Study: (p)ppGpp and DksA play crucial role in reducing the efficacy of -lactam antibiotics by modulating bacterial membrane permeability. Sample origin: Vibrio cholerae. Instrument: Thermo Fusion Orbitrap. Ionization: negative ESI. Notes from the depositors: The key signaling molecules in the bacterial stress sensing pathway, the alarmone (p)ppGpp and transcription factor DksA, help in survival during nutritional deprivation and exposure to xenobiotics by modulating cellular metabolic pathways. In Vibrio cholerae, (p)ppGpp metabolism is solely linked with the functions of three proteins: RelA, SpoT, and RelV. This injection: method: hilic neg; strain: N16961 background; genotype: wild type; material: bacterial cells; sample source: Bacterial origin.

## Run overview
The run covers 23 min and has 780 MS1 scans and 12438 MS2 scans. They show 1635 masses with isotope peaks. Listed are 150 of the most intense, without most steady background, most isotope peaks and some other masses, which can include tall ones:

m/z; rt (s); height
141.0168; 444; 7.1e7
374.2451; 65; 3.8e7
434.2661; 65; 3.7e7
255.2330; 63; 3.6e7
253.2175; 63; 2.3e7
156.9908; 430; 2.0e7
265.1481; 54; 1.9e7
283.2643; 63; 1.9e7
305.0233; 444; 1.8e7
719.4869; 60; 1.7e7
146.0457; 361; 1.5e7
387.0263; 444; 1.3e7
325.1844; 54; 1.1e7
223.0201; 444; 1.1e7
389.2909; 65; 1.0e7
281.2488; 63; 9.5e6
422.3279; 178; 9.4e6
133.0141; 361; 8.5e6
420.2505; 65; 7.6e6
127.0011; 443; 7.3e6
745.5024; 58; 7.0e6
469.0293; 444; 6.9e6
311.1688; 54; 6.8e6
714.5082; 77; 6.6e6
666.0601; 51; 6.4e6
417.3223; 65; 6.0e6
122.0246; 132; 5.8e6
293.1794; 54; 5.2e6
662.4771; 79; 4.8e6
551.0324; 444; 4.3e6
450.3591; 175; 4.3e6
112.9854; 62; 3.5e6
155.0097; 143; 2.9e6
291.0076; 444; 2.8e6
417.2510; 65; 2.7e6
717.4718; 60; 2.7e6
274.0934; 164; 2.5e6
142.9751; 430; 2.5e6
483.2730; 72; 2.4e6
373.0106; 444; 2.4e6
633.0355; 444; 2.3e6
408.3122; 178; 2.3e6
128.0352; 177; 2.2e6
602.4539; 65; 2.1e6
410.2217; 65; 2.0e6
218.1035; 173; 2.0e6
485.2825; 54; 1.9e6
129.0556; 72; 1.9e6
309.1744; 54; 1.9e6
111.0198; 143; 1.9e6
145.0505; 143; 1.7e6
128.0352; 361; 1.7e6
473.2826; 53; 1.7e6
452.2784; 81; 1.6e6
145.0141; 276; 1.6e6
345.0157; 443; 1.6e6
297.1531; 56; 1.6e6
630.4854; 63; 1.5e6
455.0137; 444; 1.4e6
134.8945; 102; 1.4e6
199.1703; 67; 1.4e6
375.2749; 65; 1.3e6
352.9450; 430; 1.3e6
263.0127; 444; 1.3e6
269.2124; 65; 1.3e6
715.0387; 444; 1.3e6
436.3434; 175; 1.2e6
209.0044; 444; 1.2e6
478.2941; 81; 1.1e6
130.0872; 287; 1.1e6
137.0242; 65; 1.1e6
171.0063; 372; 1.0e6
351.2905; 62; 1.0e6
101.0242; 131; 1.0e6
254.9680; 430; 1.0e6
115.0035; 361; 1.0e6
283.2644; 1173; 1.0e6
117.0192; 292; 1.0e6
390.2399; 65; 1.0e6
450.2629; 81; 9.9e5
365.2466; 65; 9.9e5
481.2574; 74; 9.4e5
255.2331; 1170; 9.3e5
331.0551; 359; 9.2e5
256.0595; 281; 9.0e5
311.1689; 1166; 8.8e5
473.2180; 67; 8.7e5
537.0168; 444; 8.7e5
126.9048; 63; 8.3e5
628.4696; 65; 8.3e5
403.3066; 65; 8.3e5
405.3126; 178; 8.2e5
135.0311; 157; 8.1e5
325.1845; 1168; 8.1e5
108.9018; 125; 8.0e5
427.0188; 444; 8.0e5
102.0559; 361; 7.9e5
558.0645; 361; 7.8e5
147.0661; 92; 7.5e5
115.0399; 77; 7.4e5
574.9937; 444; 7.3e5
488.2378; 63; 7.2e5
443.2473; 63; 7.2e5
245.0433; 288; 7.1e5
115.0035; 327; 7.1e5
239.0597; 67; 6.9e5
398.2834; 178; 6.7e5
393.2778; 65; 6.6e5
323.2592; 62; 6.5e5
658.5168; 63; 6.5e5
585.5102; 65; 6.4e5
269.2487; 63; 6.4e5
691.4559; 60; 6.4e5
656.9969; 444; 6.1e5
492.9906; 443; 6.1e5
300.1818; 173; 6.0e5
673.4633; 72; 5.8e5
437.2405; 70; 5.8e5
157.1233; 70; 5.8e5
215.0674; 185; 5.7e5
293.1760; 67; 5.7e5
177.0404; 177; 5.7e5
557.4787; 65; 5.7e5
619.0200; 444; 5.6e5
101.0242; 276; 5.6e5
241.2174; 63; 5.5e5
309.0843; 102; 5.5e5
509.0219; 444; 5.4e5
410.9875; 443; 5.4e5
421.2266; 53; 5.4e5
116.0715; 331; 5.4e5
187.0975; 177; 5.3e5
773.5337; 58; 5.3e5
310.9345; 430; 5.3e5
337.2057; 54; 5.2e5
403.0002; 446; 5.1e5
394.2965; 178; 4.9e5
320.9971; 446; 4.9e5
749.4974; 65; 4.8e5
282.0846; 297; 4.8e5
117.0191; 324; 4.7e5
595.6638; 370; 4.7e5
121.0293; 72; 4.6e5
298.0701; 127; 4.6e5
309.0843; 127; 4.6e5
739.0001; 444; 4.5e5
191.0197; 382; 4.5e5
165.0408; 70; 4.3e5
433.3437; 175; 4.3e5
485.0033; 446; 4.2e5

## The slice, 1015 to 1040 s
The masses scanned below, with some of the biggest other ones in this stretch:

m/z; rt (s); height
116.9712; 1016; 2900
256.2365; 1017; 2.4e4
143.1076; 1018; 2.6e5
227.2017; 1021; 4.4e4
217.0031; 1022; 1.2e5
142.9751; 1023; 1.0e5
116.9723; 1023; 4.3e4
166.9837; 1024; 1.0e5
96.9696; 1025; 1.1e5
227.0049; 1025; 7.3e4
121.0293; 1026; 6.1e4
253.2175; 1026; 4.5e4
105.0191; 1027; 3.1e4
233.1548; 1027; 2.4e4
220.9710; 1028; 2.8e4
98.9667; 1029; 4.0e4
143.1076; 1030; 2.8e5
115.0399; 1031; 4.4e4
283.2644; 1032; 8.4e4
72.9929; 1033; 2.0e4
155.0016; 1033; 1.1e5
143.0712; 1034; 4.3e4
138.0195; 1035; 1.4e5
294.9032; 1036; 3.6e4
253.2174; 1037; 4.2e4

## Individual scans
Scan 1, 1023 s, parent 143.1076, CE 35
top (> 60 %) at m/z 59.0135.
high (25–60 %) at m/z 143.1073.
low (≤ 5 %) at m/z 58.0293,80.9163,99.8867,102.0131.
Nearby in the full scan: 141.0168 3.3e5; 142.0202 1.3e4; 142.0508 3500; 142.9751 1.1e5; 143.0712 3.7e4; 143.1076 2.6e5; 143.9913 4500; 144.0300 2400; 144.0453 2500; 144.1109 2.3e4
Likely formula C8H16O2 ([M-H]-, ion C8H15O2-). Confidence 0.77.
Fragment ions:
  143.1073 C8H15O2- (precursor)
  59.0135 C2H3O2-
Structure candidates for C8H16O2 [M-H]-, most likely first:
  Hexyl acetate, CCCCCCOC(C)=O (25%)
  other (75%)

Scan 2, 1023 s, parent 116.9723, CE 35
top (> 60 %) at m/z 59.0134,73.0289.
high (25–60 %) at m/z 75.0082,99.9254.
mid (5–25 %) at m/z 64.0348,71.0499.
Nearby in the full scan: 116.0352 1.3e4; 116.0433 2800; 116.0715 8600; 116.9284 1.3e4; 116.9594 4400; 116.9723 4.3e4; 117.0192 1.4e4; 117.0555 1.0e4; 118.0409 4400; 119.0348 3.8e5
No confident match or formula. The spectrum may be mixed.

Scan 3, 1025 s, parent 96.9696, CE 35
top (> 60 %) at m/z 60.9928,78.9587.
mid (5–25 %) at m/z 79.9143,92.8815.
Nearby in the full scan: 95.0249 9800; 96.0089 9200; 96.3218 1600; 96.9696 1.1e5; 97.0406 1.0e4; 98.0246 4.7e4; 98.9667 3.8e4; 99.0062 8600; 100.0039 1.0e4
Likely formula CH3ClO3 ([M-H]-, ion CH2ClO3-). A better scan would help confirm this. Confidence 0.82.
Fragment ions:
  78.9587 CClO2-
  60.9928 CHO3-
Structure candidates, most likely first:
  chloromethanetriol, OC(O)(O)Cl as [M-H]- (28%)
  Carbonic acid, O=C(O)O as [M+Cl]- (8%)
  other (64%)

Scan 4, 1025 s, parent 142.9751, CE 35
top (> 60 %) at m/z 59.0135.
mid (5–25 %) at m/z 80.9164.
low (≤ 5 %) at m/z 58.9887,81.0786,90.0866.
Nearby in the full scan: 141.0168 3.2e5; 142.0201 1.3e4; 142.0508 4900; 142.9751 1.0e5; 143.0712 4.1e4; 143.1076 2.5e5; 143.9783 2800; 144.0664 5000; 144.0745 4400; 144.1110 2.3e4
Ion formula probably C2H4ClO5-. This ion alone may not settle the call. Confidence 0.69. The spectrum may be mixed.

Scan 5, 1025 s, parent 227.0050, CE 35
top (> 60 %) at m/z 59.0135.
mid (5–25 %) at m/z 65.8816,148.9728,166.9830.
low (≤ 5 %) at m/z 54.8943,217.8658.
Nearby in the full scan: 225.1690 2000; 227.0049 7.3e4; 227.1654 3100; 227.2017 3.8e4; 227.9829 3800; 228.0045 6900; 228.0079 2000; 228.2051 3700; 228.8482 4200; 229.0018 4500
Neutral losses: C2H4O2 to 166.9830.

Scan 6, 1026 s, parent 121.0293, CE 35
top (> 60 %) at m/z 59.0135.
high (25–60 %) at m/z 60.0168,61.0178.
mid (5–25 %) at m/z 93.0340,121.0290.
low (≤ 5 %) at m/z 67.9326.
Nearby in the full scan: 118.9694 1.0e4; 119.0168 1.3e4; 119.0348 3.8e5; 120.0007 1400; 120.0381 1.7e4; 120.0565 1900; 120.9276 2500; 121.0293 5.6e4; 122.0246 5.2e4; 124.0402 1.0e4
Likely formula C7H6O2 ([M-H]-, ion C7H5O2-). Much of the strong signal is not assigned to this ion.

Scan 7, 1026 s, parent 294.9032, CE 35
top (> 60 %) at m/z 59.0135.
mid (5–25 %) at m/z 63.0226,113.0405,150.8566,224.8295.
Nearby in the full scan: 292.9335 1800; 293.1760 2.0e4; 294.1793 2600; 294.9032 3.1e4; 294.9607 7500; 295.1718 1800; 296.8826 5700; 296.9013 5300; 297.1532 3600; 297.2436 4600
Likely salt cluster ion: C4H6O8ClK2-. A better scan would help confirm this. Confidence 0.95.

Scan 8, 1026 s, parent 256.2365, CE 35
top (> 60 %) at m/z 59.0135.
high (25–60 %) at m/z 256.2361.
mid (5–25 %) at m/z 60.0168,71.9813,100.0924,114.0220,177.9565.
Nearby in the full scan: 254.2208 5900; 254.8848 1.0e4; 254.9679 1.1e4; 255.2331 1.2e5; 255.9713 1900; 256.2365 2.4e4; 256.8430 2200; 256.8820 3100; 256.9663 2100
The ion is C16H31O2-. What was isolated is the M+1 isotope of that ion. Confidence 0.98.

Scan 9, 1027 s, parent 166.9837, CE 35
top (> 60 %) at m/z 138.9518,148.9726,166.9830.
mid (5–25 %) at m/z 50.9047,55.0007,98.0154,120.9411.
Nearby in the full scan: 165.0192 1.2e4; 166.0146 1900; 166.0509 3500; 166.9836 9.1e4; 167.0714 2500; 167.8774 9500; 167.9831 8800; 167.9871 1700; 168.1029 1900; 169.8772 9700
Reads as inorganic or metal-containing ion. A better scan would help confirm this. Confidence 0.78.

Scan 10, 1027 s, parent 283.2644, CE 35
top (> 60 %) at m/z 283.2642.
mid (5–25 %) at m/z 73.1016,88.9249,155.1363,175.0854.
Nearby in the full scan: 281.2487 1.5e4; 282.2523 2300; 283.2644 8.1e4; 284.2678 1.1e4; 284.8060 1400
Ion formula probably C18H35O2-.

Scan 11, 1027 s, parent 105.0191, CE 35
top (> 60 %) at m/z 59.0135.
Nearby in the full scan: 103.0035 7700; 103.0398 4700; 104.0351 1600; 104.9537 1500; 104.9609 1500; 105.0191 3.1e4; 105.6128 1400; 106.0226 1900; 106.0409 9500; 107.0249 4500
Ion formula probably C3H5O4-. Confidence 0.89.
Fragment ions:
  59.0135 C2H3O2-

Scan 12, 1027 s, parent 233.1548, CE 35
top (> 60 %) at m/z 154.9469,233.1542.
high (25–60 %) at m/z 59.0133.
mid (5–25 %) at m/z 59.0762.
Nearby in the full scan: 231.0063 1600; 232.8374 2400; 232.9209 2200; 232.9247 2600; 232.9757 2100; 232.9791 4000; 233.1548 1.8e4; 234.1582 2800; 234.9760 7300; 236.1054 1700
The ion is C15H21O2-.

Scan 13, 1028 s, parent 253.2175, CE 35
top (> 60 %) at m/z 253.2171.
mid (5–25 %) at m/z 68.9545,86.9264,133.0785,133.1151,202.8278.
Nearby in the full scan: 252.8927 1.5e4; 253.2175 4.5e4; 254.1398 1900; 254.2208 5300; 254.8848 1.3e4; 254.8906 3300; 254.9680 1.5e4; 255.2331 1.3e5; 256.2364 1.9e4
Ion formula probably C16H29O2-.

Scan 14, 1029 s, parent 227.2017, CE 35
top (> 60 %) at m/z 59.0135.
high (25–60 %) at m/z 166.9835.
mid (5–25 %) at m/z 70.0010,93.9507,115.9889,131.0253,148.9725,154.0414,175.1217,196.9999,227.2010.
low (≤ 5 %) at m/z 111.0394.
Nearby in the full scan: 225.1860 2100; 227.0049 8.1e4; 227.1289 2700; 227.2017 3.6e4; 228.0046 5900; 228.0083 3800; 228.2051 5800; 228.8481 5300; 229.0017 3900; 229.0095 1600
Likely formula C14H28O2 ([M-H]-, ion C14H27O2-). A better scan would help confirm this. Confidence 0.72. The spectrum may be mixed.
Fragment ions:
  227.2010 C14H27O2- (precursor)
  59.0135 C2H3O2-
Structure candidates for C14H28O2 [M-H]-, most likely first:
  Dodecyl acetate, CCCCCCCCCCCCOC(C)=O (22%)
  other (78%)

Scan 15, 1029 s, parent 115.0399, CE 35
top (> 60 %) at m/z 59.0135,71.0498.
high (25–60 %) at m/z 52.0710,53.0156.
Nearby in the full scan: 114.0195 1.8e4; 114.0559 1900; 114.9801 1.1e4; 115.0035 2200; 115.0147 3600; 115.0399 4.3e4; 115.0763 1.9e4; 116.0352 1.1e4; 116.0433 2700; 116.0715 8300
Ion formula probably C5H7O3-. Confidence 0.89.
Fragment ions:
  71.0498 C4H7O-
  59.0135 C2H3O2-

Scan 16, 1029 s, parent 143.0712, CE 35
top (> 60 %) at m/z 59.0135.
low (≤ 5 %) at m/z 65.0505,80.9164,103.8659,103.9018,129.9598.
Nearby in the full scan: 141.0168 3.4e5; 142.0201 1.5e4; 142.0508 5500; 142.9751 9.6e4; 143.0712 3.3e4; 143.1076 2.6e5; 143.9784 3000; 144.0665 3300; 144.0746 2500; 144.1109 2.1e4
Ion formula probably C7H11O3-. Confidence 0.82. The spectrum may be mixed.
Fragment ions:
  59.0135 C2H3O2-

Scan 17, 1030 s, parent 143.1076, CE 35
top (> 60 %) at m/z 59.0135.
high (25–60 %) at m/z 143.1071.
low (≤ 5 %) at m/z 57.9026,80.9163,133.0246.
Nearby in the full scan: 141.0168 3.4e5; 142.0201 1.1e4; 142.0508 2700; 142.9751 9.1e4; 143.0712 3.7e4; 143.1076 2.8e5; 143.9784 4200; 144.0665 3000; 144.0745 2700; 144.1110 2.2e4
Likely formula C8H16O2 ([M-H]-, ion C8H15O2-). Confidence 0.73.
Fragment ions:
  143.1071 C8H15O2- (precursor)
  59.0135 C2H3O2-
Structure candidates for C8H16O2 [M-H]-, most likely first:
  Hexyl acetate, CCCCCCOC(C)=O (25%)
  other (75%)

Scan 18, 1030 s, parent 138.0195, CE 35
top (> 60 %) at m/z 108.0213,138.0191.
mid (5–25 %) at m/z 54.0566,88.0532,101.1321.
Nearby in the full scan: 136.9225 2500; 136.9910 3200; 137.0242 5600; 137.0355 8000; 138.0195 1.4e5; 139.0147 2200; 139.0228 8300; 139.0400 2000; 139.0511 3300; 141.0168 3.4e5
Likely formula C6H5NO3 ([M-H]-, ion C6H4NO3-).

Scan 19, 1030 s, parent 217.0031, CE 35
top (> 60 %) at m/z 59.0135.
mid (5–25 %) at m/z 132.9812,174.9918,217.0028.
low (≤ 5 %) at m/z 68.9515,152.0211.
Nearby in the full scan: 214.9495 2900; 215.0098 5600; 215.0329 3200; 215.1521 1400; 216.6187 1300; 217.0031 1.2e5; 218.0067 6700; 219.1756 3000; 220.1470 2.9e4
Neutral losses: C2H2O to 174.9918.

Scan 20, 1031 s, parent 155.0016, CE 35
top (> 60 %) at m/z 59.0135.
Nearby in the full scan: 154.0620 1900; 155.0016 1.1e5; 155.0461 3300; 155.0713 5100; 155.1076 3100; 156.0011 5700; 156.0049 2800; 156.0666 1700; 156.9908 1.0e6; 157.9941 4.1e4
Ion formula probably C3H7O5S-. The call may need more than this one scan. Confidence 0.73.
Fragment ions:
  59.0135 C2H3O2-
Structure candidates for C3H8O5S [M-H]-, most likely first:
  LLQ, O=S(=O)(O)CC(O)CO (39%)
  other (61%)

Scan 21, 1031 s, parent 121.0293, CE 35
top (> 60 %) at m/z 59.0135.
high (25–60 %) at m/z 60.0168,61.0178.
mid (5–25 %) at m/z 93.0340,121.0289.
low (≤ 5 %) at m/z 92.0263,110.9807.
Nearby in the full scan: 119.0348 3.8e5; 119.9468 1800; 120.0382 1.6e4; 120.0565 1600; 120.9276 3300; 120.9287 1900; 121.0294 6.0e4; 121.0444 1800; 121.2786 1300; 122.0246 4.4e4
Likely formula C7H6O2 ([M-H]-, ion C7H5O2-).

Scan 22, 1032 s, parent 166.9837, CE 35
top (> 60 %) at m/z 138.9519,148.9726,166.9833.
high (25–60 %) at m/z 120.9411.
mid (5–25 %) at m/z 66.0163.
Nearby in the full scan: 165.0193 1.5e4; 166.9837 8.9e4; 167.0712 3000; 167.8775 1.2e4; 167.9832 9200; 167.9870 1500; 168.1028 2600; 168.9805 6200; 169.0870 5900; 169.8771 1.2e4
Reads as inorganic or metal-containing ion. A better scan would help confirm this. Confidence 0.78.

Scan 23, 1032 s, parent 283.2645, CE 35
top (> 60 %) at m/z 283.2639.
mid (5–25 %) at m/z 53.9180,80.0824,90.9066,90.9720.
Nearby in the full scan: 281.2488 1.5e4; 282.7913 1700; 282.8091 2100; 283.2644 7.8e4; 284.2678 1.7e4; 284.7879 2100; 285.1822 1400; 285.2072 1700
Ion formula probably C18H35O2-. A better scan would help confirm this.

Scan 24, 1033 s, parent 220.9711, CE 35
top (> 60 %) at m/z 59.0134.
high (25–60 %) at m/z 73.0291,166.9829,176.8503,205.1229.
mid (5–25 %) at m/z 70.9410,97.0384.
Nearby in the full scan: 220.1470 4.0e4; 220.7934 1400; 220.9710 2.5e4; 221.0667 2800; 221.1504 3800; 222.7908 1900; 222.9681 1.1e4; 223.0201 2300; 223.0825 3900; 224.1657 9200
No annotation.

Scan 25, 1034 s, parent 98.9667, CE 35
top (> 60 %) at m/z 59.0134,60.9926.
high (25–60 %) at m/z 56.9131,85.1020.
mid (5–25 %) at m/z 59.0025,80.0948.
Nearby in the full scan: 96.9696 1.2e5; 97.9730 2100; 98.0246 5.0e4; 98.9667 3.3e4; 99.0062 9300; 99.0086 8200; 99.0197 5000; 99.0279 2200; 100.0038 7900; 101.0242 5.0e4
Unknown.

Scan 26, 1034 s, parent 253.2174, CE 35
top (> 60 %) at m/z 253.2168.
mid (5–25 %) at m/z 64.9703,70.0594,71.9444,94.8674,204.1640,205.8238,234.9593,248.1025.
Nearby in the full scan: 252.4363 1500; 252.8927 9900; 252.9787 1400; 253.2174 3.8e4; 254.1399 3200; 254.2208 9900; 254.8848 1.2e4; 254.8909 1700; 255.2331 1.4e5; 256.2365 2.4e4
Ion formula probably C16H29O2-. Much of the strong signal is not assigned to this ion.

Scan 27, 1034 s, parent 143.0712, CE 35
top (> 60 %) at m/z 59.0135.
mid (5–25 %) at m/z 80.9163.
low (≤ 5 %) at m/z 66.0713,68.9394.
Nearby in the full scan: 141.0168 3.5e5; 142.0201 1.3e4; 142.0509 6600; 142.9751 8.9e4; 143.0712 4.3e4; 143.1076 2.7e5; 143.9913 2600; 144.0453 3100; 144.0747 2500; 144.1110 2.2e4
Likely formula C7H12O3 ([M-H]-, ion C7H11O3-). Confidence 0.70. The spectrum may be mixed.
Fragment ions:
  59.0135 C2H3O2-

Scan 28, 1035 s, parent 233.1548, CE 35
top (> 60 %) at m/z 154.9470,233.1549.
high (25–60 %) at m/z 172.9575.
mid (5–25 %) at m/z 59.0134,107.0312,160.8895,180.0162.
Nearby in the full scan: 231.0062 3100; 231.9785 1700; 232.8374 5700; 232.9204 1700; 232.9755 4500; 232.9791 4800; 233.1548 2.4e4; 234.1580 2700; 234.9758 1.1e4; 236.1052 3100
The ion is C15H21O2-. A better scan would help confirm this. Much of the strong signal is not assigned to this ion.

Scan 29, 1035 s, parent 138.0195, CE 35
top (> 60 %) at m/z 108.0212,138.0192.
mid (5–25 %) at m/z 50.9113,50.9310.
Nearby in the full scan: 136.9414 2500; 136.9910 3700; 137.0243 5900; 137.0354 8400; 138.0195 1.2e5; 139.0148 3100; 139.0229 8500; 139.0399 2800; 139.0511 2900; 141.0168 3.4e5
Likely formula C6H5NO3 ([M-H]-, ion C6H4NO3-).

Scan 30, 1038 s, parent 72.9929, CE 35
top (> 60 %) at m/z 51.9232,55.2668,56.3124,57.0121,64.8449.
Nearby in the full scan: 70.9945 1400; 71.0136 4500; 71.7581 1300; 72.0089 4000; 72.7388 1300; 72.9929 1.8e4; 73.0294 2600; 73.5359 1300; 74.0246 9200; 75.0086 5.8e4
Ion formula probably C2HO3-. May be an in-source fragment. Much of the strong signal is not assigned to this ion.

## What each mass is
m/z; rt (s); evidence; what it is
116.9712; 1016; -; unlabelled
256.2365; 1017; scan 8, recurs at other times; perhaps an isotope peak of C16H31O2- (perhaps background, or a peak's tail)
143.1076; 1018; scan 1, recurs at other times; probably C8H16O2 [M-H]- (perhaps background, or a peak's tail)
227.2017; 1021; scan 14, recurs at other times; probably C14H28O2 [M-H]- (the spectrum may be mixed) (perhaps background, or a peak's tail)
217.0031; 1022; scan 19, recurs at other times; unlabelled (perhaps background, or a peak's tail)
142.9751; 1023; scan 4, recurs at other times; tentatively C2H4ClO5- (the spectrum may be mixed) (perhaps background, or a peak's tail)
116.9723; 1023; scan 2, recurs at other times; unlabelled (perhaps background, or a peak's tail)
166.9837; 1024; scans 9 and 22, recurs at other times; probably an inorganic or metal-containing ion (perhaps background, or a peak's tail)
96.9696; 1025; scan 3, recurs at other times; probably CH3ClO3 [M-H]- (perhaps background, or a peak's tail)
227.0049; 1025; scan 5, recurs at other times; unlabelled (perhaps background, or a peak's tail)
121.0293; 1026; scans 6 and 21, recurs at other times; probably C7H6O2 [M-H]- (the spectrum may be mixed) (perhaps background, or a peak's tail)
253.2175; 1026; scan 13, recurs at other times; tentatively C16H29O2- (perhaps background, or a peak's tail)
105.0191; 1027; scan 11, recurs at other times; tentatively C3H5O4- (perhaps background, or a peak's tail)
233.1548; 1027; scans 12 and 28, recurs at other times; probably C15H21O2- (perhaps background, or a peak's tail)
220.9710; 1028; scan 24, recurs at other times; unlabelled (perhaps background, or a peak's tail)
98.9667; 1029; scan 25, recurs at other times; unlabelled (perhaps background, or a peak's tail)
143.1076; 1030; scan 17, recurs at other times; probably C8H16O2 [M-H]- (perhaps background, or a peak's tail)
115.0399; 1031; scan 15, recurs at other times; tentatively C5H7O3- (perhaps background, or a peak's tail)
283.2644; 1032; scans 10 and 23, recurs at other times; tentatively C18H35O2- (perhaps background, or a peak's tail)
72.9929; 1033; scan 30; tentatively C2HO3- (the spectrum may be mixed)
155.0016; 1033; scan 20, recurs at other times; tentatively C3H7O5S- (perhaps background, or a peak's tail)
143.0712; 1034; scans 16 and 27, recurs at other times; probably C7H12O3 [M-H]- (the spectrum may be mixed) (perhaps background, or a peak's tail)
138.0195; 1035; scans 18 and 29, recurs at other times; probably C6H5NO3 [M-H]- (perhaps background, or a peak's tail)
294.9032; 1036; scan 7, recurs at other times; probably a salt cluster ion (perhaps background, or a peak's tail)
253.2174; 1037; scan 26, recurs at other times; tentatively C16H29O2- (the spectrum may be mixed) (perhaps background, or a peak's tail)